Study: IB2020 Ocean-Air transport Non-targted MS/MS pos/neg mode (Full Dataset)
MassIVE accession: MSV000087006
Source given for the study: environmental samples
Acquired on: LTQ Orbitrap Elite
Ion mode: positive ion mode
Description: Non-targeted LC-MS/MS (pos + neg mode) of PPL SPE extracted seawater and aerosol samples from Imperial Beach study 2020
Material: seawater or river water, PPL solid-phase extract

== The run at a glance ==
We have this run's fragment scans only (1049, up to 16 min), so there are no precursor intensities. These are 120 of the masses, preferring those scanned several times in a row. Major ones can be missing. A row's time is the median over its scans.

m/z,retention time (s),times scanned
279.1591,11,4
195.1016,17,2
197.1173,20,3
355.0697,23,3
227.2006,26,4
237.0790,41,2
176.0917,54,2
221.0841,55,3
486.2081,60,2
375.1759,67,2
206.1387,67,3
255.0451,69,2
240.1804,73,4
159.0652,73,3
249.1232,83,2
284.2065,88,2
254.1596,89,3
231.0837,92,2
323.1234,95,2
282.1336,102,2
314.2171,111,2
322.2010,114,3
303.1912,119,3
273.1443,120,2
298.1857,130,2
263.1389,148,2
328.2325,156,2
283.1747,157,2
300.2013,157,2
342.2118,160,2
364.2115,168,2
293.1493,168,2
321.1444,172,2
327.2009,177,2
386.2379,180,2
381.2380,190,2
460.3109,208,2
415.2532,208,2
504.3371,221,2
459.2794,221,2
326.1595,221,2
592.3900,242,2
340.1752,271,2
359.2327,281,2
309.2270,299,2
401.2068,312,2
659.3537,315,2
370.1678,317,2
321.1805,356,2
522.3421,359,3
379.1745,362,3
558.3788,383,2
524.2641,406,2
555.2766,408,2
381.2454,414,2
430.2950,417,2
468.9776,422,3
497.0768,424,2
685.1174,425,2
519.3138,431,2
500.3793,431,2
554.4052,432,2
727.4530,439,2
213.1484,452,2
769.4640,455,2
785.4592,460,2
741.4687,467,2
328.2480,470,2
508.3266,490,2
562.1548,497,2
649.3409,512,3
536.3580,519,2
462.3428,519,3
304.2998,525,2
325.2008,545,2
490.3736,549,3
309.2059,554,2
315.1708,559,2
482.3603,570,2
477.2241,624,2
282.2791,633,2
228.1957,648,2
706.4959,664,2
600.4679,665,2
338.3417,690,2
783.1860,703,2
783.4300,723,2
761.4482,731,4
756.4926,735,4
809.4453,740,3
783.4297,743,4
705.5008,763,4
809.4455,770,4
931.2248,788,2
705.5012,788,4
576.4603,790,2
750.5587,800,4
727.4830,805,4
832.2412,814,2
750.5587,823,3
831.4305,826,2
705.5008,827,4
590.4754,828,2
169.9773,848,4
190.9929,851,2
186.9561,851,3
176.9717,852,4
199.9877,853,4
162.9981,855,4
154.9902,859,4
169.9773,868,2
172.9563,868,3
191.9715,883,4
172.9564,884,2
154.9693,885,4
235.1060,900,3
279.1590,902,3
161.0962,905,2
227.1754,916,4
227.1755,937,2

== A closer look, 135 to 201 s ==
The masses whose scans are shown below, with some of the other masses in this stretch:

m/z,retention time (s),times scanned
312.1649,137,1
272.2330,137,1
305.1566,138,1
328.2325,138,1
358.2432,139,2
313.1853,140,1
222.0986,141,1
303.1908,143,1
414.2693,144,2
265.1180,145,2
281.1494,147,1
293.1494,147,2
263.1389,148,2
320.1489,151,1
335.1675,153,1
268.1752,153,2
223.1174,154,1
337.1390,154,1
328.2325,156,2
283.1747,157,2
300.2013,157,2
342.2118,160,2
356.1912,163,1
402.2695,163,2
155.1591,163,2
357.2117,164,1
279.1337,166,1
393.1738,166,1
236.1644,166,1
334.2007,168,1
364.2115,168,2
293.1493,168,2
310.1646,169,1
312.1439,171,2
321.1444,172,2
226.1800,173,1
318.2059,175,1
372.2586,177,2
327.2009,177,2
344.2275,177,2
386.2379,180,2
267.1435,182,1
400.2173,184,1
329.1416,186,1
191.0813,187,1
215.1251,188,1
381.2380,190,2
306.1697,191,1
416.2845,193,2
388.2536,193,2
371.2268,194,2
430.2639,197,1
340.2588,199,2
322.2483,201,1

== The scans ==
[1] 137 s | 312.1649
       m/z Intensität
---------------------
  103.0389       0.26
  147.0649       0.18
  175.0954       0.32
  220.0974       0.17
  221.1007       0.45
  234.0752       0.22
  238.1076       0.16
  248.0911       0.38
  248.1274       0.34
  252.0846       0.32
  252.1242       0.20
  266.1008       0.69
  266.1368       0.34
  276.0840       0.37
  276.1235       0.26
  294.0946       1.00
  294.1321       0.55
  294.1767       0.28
Tentative composition C12H26NO8+. A better scan would help confirm this.

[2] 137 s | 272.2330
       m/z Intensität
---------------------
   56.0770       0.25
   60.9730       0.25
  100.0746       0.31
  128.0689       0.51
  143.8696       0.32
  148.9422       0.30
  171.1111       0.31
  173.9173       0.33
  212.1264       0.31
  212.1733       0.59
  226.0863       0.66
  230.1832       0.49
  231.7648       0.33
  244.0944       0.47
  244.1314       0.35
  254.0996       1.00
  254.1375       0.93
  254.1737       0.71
Tentative composition C14H30N3O2+. A better scan would help confirm this.

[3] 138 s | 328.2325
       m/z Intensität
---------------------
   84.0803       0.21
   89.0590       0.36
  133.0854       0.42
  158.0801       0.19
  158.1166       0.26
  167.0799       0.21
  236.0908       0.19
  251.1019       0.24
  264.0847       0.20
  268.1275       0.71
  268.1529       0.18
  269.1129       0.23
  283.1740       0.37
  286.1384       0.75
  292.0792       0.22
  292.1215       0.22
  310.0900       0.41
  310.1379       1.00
Tentative composition C14H34NO7+. A better scan would help confirm this.

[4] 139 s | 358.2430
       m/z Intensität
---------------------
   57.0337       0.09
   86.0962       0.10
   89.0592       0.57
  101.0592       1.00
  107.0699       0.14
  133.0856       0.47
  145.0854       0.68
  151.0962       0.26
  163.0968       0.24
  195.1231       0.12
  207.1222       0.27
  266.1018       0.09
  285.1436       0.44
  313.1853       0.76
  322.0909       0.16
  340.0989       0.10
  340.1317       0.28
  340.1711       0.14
Likely formula C15H32O8 ([M+NH4]+, ion C15H36NO8+).
Fragment ions: 313.1853: C13H29O8+; 151.0962: C6H15O4+; 145.0854: C7H13O3+; 133.0856: C6H13O3+; 107.0699: C4H11O3+; 101.0592: C5H9O2+; 89.0592: C4H9O2+; 57.0337: C3H5O+

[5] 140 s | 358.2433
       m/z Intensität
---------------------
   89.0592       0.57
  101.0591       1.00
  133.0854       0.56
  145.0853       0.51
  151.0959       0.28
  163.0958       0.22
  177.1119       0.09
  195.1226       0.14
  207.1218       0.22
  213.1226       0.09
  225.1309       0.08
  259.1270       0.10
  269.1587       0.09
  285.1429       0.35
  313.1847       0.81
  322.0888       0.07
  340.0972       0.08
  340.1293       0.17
Likely formula C15H32O8 ([M+NH4]+, ion C15H36NO8+).
Fragment ions: 313.1847: C13H29O8+; 269.1587: C11H25O7+; 195.1226: C8H19O5+; 177.1119: C8H17O4+; 163.0958: C7H15O4+; 151.0959: C6H15O4+; 145.0853: C7H13O3+; 133.0854: C6H13O3+; 101.0591: C5H9O2+; 89.0592: C4H9O2+

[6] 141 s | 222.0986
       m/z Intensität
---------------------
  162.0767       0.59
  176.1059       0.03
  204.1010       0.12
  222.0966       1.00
Tentative composition C9H12N5O2+.
Ranked candidates for C9H11N5O2 [M+H]+: 0.10 methyl 2-(7H-purin-6-ylamino)propanoate, COC(=O)C(C)Nc1ncnc2nc[nH]c12; 0.90 other
Fragment ions: 222.0966: C9H12N5O2+ precursor; 162.0767: C7H8N5+

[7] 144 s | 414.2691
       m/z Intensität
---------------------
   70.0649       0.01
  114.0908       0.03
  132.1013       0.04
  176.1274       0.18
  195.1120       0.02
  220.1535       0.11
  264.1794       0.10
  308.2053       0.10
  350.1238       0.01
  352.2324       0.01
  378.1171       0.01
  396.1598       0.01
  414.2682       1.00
Likely formula C18H39NO9 ([M+H]+, ion C18H40NO9+).
Ranked candidates for C18H39NO9 [M+H]+: 0.19 OCCOCCOCCNCCOCCOCCOCCOCCOCCO; 0.11 OCCOCCOCCN(CCOCCOCCO)CCOCCOCCO; 0.03 OCCOCCOCCOCCOCCN(CCOCCO)CCOCCO (in silico); 0.67 other
Fragment ions: 414.2682: C18H40NO9+ precursor; 352.2324: C16H34NO7+; 308.2053: C14H30NO6+; 264.1794: C12H26NO5+; 220.1535: C10H22NO4+; 176.1274: C8H18NO3+; 132.1013: C6H14NO2+; 114.0908: C6H12NO+; 70.0649: C4H8N+

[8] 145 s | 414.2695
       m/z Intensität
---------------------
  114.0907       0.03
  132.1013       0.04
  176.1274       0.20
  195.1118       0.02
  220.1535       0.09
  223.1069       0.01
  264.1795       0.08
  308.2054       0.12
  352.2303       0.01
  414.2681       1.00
Likely formula C18H39NO9 ([M+H]+, ion C18H40NO9+).
Ranked candidates for C18H39NO9 [M+H]+: 0.19 OCCOCCOCCNCCOCCOCCOCCOCCOCCO; 0.11 OCCOCCOCCN(CCOCCOCCO)CCOCCOCCO; 0.03 OCCOCCOCCOCCOCCN(CCOCCO)CCOCCO (in silico); 0.67 other
Fragment ions: 414.2681: C18H40NO9+ precursor; 308.2054: C14H30NO6+; 264.1795: C12H26NO5+; 220.1535: C10H22NO4+; 176.1274: C8H18NO3+; 132.1013: C6H14NO2+; 114.0907: C6H12NO+

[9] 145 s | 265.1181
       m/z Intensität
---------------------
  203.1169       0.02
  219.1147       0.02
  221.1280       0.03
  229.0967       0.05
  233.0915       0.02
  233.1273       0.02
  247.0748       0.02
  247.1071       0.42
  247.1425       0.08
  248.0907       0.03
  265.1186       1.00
Likely formula C13H16N2O4 ([M+H]+, ion C13H17N2O4+).
Fragment ions: 265.1186: C13H17N2O4+ precursor; 248.0907: C13H14NO4+; 247.1071: C13H15N2O3+; 233.0915: C12H13N2O3+; 229.0967: C13H13N2O2+; 221.1280: C12H17N2O2+; 203.1169: C12H15N2O+

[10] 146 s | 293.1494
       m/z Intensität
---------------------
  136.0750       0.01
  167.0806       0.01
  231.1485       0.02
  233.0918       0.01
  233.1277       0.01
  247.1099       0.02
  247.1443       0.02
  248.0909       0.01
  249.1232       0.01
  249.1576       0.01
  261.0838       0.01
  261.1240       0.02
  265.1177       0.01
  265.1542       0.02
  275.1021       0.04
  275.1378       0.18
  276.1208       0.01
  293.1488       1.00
Tentatively Epiderstatin, CC1CC(C)C(O)=NC1=CC(=O)CC1CC(=O)N=C(O)C1 (C15H20N2O4, [M+H]+).
Ranked candidates for C15H20N2O4 [M+H]+: 0.56 Epiderstatin, CC1CC(C)C(O)=NC1=CC(=O)CC1CC(=O)N=C(O)C1; 0.03 CC1(C)CC(=N)C(=C(O)CC2CC(=O)NC(=O)C2)C(=O)C1; 0.41 other
Fragment ions: 293.1488: C15H21N2O4+ precursor; 275.1378: C15H19N2O3+; 265.1542: C14H21N2O3+; 265.1177: C13H17N2O4+; 249.1232: C13H17N2O3+; 248.0909: C13H14NO4+; 233.1277: C13H17N2O2+; 233.0918: C12H13N2O3+; 231.1485: C14H19N2O+; 167.0806: C8H11N2O2+; 136.0750: C8H10NO+

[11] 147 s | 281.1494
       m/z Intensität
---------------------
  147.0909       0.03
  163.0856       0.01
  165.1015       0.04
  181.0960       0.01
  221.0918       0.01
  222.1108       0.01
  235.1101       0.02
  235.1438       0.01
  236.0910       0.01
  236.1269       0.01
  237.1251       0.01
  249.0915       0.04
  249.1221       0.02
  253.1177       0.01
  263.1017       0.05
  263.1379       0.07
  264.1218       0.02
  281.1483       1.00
Tentative composition C14H21N2O4+.
Fragment ions: 281.1483: C14H21N2O4+ precursor; 264.1218: C14H18NO4+; 263.1379: C14H19N2O3+; 253.1177: C12H17N2O4+; 249.1221: C13H17N2O3+; 236.1269: C13H18NO3+; 236.0910: C12H14NO4+; 235.1438: C13H19N2O2+; 222.1108: C12H16NO3+; 221.0918: C11H13N2O3+; 181.0960: C9H13N2O2+; 165.1015: C9H13N2O+; 163.0856: C9H11N2O+; 147.0909: C9H11N2+

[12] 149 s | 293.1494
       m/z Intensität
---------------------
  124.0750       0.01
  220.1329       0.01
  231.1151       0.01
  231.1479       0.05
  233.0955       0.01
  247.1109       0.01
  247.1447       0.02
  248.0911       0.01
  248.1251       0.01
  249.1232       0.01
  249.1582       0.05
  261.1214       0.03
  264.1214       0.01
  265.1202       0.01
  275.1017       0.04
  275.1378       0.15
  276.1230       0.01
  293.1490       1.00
Tentatively Epiderstatin, CC1CC(C)C(O)=NC1=CC(=O)CC1CC(=O)N=C(O)C1 (C15H20N2O4, [M+H]+).
Ranked candidates for C15H20N2O4 [M+H]+: 0.55 Epiderstatin, CC1CC(C)C(O)=NC1=CC(=O)CC1CC(=O)N=C(O)C1; 0.03 CC1(C)CC(=N)C(=C(O)CC2CC(=O)NC(=O)C2)C(=O)C1; 0.42 other
Fragment ions: 293.1490: C15H21N2O4+ precursor; 275.1378: C15H19N2O3+; 264.1214: C14H18NO4+; 261.1214: C14H17N2O3+; 249.1582: C14H21N2O2+; 249.1232: C13H17N2O3+; 248.0911: C13H14NO4+; 231.1479: C14H19N2O+; 220.1329: C13H18NO2+; 124.0750: C7H10NO+

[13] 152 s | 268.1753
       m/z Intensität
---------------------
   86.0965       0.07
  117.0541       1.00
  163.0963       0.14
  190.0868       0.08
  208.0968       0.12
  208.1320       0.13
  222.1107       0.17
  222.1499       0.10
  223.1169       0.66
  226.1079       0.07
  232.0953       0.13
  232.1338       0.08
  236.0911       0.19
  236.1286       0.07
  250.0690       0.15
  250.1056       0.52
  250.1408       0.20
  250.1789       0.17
Likely formula C11H22O6 ([M+NH4]+, ion C11H26NO6+). A better scan would help confirm this.
Fragment ions: 223.1169: C9H19O6+; 163.0963: C7H15O4+; 117.0541: C5H9O3+

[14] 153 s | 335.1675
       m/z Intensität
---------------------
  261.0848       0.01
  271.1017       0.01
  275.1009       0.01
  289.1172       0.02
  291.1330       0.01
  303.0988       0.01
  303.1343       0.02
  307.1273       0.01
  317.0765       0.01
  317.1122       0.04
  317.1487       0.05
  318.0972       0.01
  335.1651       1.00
Composition C13H28NaO8+; not identified further. Another ion of the same compound would help confirm this.

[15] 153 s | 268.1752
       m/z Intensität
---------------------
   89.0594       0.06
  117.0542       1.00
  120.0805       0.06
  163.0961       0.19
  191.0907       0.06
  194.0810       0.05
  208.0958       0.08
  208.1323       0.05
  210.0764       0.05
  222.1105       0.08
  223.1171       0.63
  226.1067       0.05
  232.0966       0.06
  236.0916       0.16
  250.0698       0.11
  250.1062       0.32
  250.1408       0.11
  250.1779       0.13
Likely formula C11H22O6 ([M+NH4]+, ion C11H26NO6+).
Ranked candidates for C11H22O6 [M+NH4]+: 0.11 methyl 2-[2-[2-(2-ethoxyethoxy)ethoxy]ethoxy]acetate, CCOCCOCCOCCOCC(=O)OC; 0.89 other
Fragment ions: 223.1171: C9H19O6+; 191.0907: C8H15O5+; 163.0961: C7H15O4+; 117.0542: C5H9O3+; 89.0594: C4H9O2+

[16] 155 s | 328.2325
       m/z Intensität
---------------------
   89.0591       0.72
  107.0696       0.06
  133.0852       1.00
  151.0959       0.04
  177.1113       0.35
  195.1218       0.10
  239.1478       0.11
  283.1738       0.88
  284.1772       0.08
Tentatively CCOCCOCCOCCOCCOCCOCCO (C14H30O7, [M+NH4]+).
Ranked candidates for C14H30O7 [M+NH4]+: 0.63 CCOCCOCCOCCOCCOCCOCCO; 0.37 other
Fragment ions: 283.1738: C12H27O7+; 239.1478: C10H23O6+; 195.1218: C8H19O5+; 177.1113: C8H17O4+; 151.0959: C6H15O4+; 133.0852: C6H13O3+; 107.0696: C4H11O3+; 89.0591: C4H9O2+

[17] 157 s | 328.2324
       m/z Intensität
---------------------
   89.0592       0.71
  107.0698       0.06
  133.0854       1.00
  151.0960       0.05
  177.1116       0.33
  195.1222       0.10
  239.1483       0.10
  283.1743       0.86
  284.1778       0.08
Tentatively CCOCCOCCOCCOCCOCCOCCO (C14H30O7, [M+NH4]+).
Ranked candidates for C14H30O7 [M+NH4]+: 0.63 CCOCCOCCOCCOCCOCCOCCO; 0.37 other
Fragment ions: 283.1743: C12H27O7+; 239.1483: C10H23O6+; 195.1222: C8H19O5+; 177.1116: C8H17O4+; 151.0960: C6H15O4+; 133.0854: C6H13O3+; 107.0698: C4H11O3+; 89.0592: C4H9O2+

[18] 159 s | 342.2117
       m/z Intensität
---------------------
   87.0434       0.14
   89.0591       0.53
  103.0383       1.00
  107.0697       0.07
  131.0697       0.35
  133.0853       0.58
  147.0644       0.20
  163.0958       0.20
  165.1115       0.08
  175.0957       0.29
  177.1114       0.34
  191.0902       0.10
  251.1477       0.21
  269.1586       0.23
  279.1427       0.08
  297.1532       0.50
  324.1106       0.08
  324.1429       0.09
[M+NH4]+ of C14H28O8; a weak lead is CCOC(=O)COCCOCCOCCOCCOCCO or something close to it.
Ranked candidates for C14H28O8 [M+NH4]+: 0.42 CCOC(=O)COCCOCCOCCOCCOCCO; 0.58 other
Fragment ions: 297.1532: C12H25O8+; 279.1427: C12H23O7+; 269.1586: C11H25O7+; 251.1477: C11H23O6+; 177.1114: C8H17O4+; 175.0957: C8H15O4+; 165.1115: C7H17O4+; 163.0958: C7H15O4+; 147.0644: C6H11O4+; 133.0853: C6H13O3+; 131.0697: C6H11O3+; 107.0697: C4H11O3+; 103.0383: C4H7O3+; 89.0591: C4H9O2+; 87.0434: C4H7O2+

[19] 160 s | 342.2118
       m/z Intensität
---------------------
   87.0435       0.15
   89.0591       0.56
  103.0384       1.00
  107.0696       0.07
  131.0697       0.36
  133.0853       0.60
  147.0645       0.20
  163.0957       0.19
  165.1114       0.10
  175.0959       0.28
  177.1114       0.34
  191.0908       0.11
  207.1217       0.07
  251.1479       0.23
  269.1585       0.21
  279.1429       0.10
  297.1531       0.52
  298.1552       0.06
[M+NH4]+ of C14H28O8; a weak lead is CCOC(=O)COCCOCCOCCOCCOCCO or something close to it.
Ranked candidates for C14H28O8 [M+NH4]+: 0.42 CCOC(=O)COCCOCCOCCOCCOCCO; 0.58 other
Fragment ions: 297.1531: C12H25O8+; 279.1429: C12H23O7+; 269.1585: C11H25O7+; 251.1479: C11H23O6+; 207.1217: C9H19O5+; 177.1114: C8H17O4+; 175.0959: C8H15O4+; 165.1114: C7H17O4+; 163.0957: C7H15O4+; 147.0645: C6H11O4+; 133.0853: C6H13O3+; 131.0697: C6H11O3+; 107.0696: C4H11O3+; 103.0384: C4H7O3+; 89.0591: C4H9O2+; 87.0435: C4H7O2+

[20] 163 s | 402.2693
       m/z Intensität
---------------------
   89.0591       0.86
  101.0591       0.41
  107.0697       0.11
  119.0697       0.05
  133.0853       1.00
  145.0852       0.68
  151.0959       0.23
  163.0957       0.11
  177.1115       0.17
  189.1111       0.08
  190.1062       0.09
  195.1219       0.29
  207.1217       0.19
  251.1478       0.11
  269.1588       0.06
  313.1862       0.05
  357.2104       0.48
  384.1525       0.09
Likely formula C17H36O9 ([M+NH4]+, ion C17H40NO9+).
Fragment ions: 357.2104: C15H33O9+; 269.1588: C11H25O7+; 207.1217: C9H19O5+; 195.1219: C8H19O5+; 190.1062: C8H16NO4+; 189.1111: C9H17O4+; 177.1115: C8H17O4+; 163.0957: C7H15O4+; 151.0959: C6H15O4+; 145.0852: C7H13O3+; 133.0853: C6H13O3+; 119.0697: C5H11O3+; 107.0697: C4H11O3+; 101.0591: C5H9O2+; 89.0591: C4H9O2+

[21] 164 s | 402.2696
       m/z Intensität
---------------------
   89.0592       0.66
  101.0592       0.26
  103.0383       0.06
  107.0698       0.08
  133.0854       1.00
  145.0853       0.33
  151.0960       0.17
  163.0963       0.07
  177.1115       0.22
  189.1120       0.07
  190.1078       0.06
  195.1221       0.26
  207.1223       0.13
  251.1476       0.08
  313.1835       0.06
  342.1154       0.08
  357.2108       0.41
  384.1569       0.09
Likely formula C17H36O9 ([M+NH4]+, ion C17H40NO9+).
Fragment ions: 357.2108: C15H33O9+; 313.1835: C13H29O8+; 207.1223: C9H19O5+; 195.1221: C8H19O5+; 189.1120: C9H17O4+; 177.1115: C8H17O4+; 163.0963: C7H15O4+; 151.0960: C6H15O4+; 145.0853: C7H13O3+; 133.0854: C6H13O3+; 107.0698: C4H11O3+; 103.0383: C4H7O3+; 101.0592: C5H9O2+; 89.0592: C4H9O2+

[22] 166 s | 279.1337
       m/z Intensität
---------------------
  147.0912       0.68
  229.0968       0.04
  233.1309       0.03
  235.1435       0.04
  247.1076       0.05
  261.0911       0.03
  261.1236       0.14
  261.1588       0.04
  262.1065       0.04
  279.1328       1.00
[M+H]+ of C14H18N2O4, probably alpha-ribazole, Cc1cc2ncn(C3OC(CO)C(O)C3O)c2cc1C. Likely class: Nucleoside and nucleotide analogues.
Ranked candidates for C14H18N2O4 [M+H]+: 0.79 alpha-ribazole, Cc1cc2ncn(C3OC(CO)C(O)C3O)c2cc1C; 0.21 other
Fragment ions: 279.1328: C14H19N2O4+ precursor; 262.1065: C14H16NO4+; 247.1076: C13H15N2O3+; 235.1435: C13H19N2O2+; 229.0968: C13H13N2O2+; 147.0912: C9H11N2+ (piece *n1cnc2cc(C)c(C)cc21)

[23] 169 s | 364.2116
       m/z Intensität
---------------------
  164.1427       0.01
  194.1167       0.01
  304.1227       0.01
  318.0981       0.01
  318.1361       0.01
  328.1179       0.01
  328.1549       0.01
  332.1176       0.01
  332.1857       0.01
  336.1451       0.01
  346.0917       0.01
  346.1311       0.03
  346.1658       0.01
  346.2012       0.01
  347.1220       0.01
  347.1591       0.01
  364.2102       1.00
Composition C20H30NO5+; not identified further. A better scan would help confirm this.

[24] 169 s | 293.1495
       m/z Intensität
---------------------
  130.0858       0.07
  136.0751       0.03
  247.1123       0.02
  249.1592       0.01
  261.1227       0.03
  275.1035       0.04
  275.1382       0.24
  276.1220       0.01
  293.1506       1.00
Neutral losses: H2O to 275.1382, CH4O to 261.1227. Ranked ion formulas (unconfirmed): C15H21N2O4+ 0.96. Top candidate: [M+H]+ of C15H20N2O4. Under C15H21N2O4+: fragments: 276.1220 C15H18NO4+, 275.1382 C15H19N2O3+, 261.1227 C14H17N2O3+, 249.1592 C14H21N2O2+, 136.0751 C8H10NO+, 130.0858 C6H12NO2+. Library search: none.

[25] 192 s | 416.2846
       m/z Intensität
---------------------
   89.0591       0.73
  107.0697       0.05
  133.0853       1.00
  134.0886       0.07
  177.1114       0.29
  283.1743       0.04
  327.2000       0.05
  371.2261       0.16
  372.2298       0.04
Likely formula C18H38O9 ([M+NH4]+, ion C18H42NO9+).
Ranked candidates for C18H38O9 [M+NH4]+: 0.41 3,6,9,12,15,18,21,24-octaoxahexacosan-1-ol, CCOCCOCCOCCOCCOCCOCCOCCOCCO; 0.59 other
Fragment ions: 371.2261: C16H35O9+; 327.2000: C14H31O8+; 283.1743: C12H27O7+; 177.1114: C8H17O4+; 133.0853: C6H13O3+; 107.0697: C4H11O3+; 89.0591: C4H9O2+

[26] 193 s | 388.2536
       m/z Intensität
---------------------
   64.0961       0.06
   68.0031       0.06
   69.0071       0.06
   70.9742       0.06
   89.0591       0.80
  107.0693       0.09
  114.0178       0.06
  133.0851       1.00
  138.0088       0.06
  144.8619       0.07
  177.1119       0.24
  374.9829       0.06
[M+NH4]+ of C16H34O9, probably Octaethylene glycol, OCCOCCOCCOCCOCCOCCOCCOCCO.
Ranked candidates for C16H34O9 [M+NH4]+: 0.89 Octaethylene glycol, OCCOCCOCCOCCOCCOCCOCCOCCO; 0.11 other
Fragment ions: 177.1119: C8H17O4+ (piece *CCOCCOCCOCCO); 133.0851: C6H13O3+ (piece *CCOCCOCCO); 107.0693: C4H11O3+ (piece *OCCOCCO); 89.0591: C4H9O2+ (piece *CCOCCO)

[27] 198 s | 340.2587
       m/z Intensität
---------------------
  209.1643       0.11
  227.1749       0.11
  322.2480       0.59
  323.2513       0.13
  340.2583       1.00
[M+H]+ of C18H33N3O3, probably O=C1CCCCCNC(=O)CCCCCNC(=O)CCCCCN1.
Ranked candidates for C18H33N3O3 [M+H]+: 0.75 O=C1CCCCCNC(=O)CCCCCNC(=O)CCCCCN1; 0.25 other
Fragment ions: 340.2583: C18H34N3O3+ precursor; 322.2480: C18H32N3O2+; 227.1749: C12H23N2O2+; 209.1643: C12H21N2O+

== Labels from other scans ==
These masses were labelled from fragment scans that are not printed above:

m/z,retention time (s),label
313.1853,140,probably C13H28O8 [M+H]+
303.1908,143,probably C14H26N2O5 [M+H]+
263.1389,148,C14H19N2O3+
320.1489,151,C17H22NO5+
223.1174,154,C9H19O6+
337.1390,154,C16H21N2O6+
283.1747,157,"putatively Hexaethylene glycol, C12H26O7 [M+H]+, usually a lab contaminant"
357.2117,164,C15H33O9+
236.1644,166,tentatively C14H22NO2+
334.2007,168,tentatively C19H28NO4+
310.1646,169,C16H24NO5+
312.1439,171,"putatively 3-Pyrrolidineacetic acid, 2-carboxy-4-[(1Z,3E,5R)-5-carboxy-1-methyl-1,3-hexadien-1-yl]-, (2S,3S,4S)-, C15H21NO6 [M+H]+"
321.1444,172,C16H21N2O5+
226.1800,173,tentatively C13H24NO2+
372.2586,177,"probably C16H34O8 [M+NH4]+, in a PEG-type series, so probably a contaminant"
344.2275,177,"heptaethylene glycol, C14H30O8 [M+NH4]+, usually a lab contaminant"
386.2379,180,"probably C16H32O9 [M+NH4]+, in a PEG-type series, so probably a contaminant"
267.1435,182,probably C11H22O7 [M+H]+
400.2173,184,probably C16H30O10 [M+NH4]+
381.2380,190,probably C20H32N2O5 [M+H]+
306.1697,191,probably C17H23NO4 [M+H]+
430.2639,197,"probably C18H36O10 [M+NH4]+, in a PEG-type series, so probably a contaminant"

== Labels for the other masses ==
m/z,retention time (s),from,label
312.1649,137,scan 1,tentatively C12H26NO8+
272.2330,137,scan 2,tentatively C14H30N3O2+
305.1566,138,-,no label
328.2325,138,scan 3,"tentatively C14H34NO7+, in a PEG-type series, so probably a contaminant"
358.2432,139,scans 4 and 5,probably C15H32O8 [M+NH4]+
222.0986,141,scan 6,tentatively C9H12N5O2+
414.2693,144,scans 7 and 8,probably C18H39NO9 [M+H]+
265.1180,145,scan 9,probably C13H16N2O4 [M+H]+
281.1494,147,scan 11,tentatively C14H21N2O4+
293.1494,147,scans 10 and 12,"tentatively Epiderstatin, C15H20N2O4 [M+H]+"
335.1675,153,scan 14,probably C13H28NaO8+
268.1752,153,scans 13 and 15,probably C11H22O6 [M+NH4]+
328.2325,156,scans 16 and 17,"tentatively CCOCCOCCOCCOCCOCCOCCO, C14H30O7 [M+NH4]+, usually a lab contaminant"
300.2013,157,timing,"probably [M+NH4]+ of the molecule that gives 283.1747 (putatively Hexaethylene glycol), usually a lab contaminant"
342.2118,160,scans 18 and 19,"tentatively CCOC(=O)COCCOCCOCCOCCOCCO or an isomer, C14H28O8 [M+NH4]+, usually a lab contaminant"
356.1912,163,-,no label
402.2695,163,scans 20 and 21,probably C17H36O9 [M+NH4]+
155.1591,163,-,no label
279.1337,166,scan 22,"likely alpha-ribazole, C14H18N2O4 [M+H]+"
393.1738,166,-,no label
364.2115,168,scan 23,probably C20H30NO5+
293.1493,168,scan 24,no label
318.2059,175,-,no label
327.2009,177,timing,"probably [M+H]+ of the molecule that gives 344.2275 (heptaethylene glycol), usually a lab contaminant"
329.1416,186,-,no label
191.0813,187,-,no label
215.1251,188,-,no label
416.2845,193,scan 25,"probably C18H38O9 [M+NH4]+, in a PEG-type series, so probably a contaminant"
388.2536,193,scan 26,"likely Octaethylene glycol, C16H34O9 [M+NH4]+, usually a lab contaminant"
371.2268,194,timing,"probably [M+H]+ of the molecule that gives 388.2536 (likely Octaethylene glycol), usually a lab contaminant"
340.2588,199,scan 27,"likely O=C1CCCCCNC(=O)CCCCCNC(=O)CCCCCN1, C18H33N3O3 [M+H]+, usually a lab contaminant"
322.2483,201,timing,"probably [M+H-H2O]+ of the molecule that gives 340.2588 (likely O=C1CCCCCNC(=O)CCCCCNC(=O)CCCCCN1), usually a lab contaminant"

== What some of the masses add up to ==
- At 157 s, 2 masses probably come from one molecule, putatively Hexaethylene glycol (C12H26O7), usually a lab contaminant: 283.1747 [M+H]+ and 300.2013 [M+NH4]+.
- At 177 s, 2 masses probably come from one molecule, heptaethylene glycol (C14H30O8), usually a lab contaminant: 344.2275 [M+NH4]+ and 327.2009 [M+H]+.
- At 193 s, 2 masses probably come from one molecule, likely Octaethylene glycol (C16H34O9), usually a lab contaminant: 388.2536 [M+NH4]+ and 371.2268 [M+H]+.
- At 199 s, 2 masses probably come from one molecule, likely O=C1CCCCCNC(=O)CCCCCNC(=O)CCCCCN1 (C18H33N3O3), usually a lab contaminant: 340.2588 [M+H]+ and 322.2483 [M+H-H2O]+.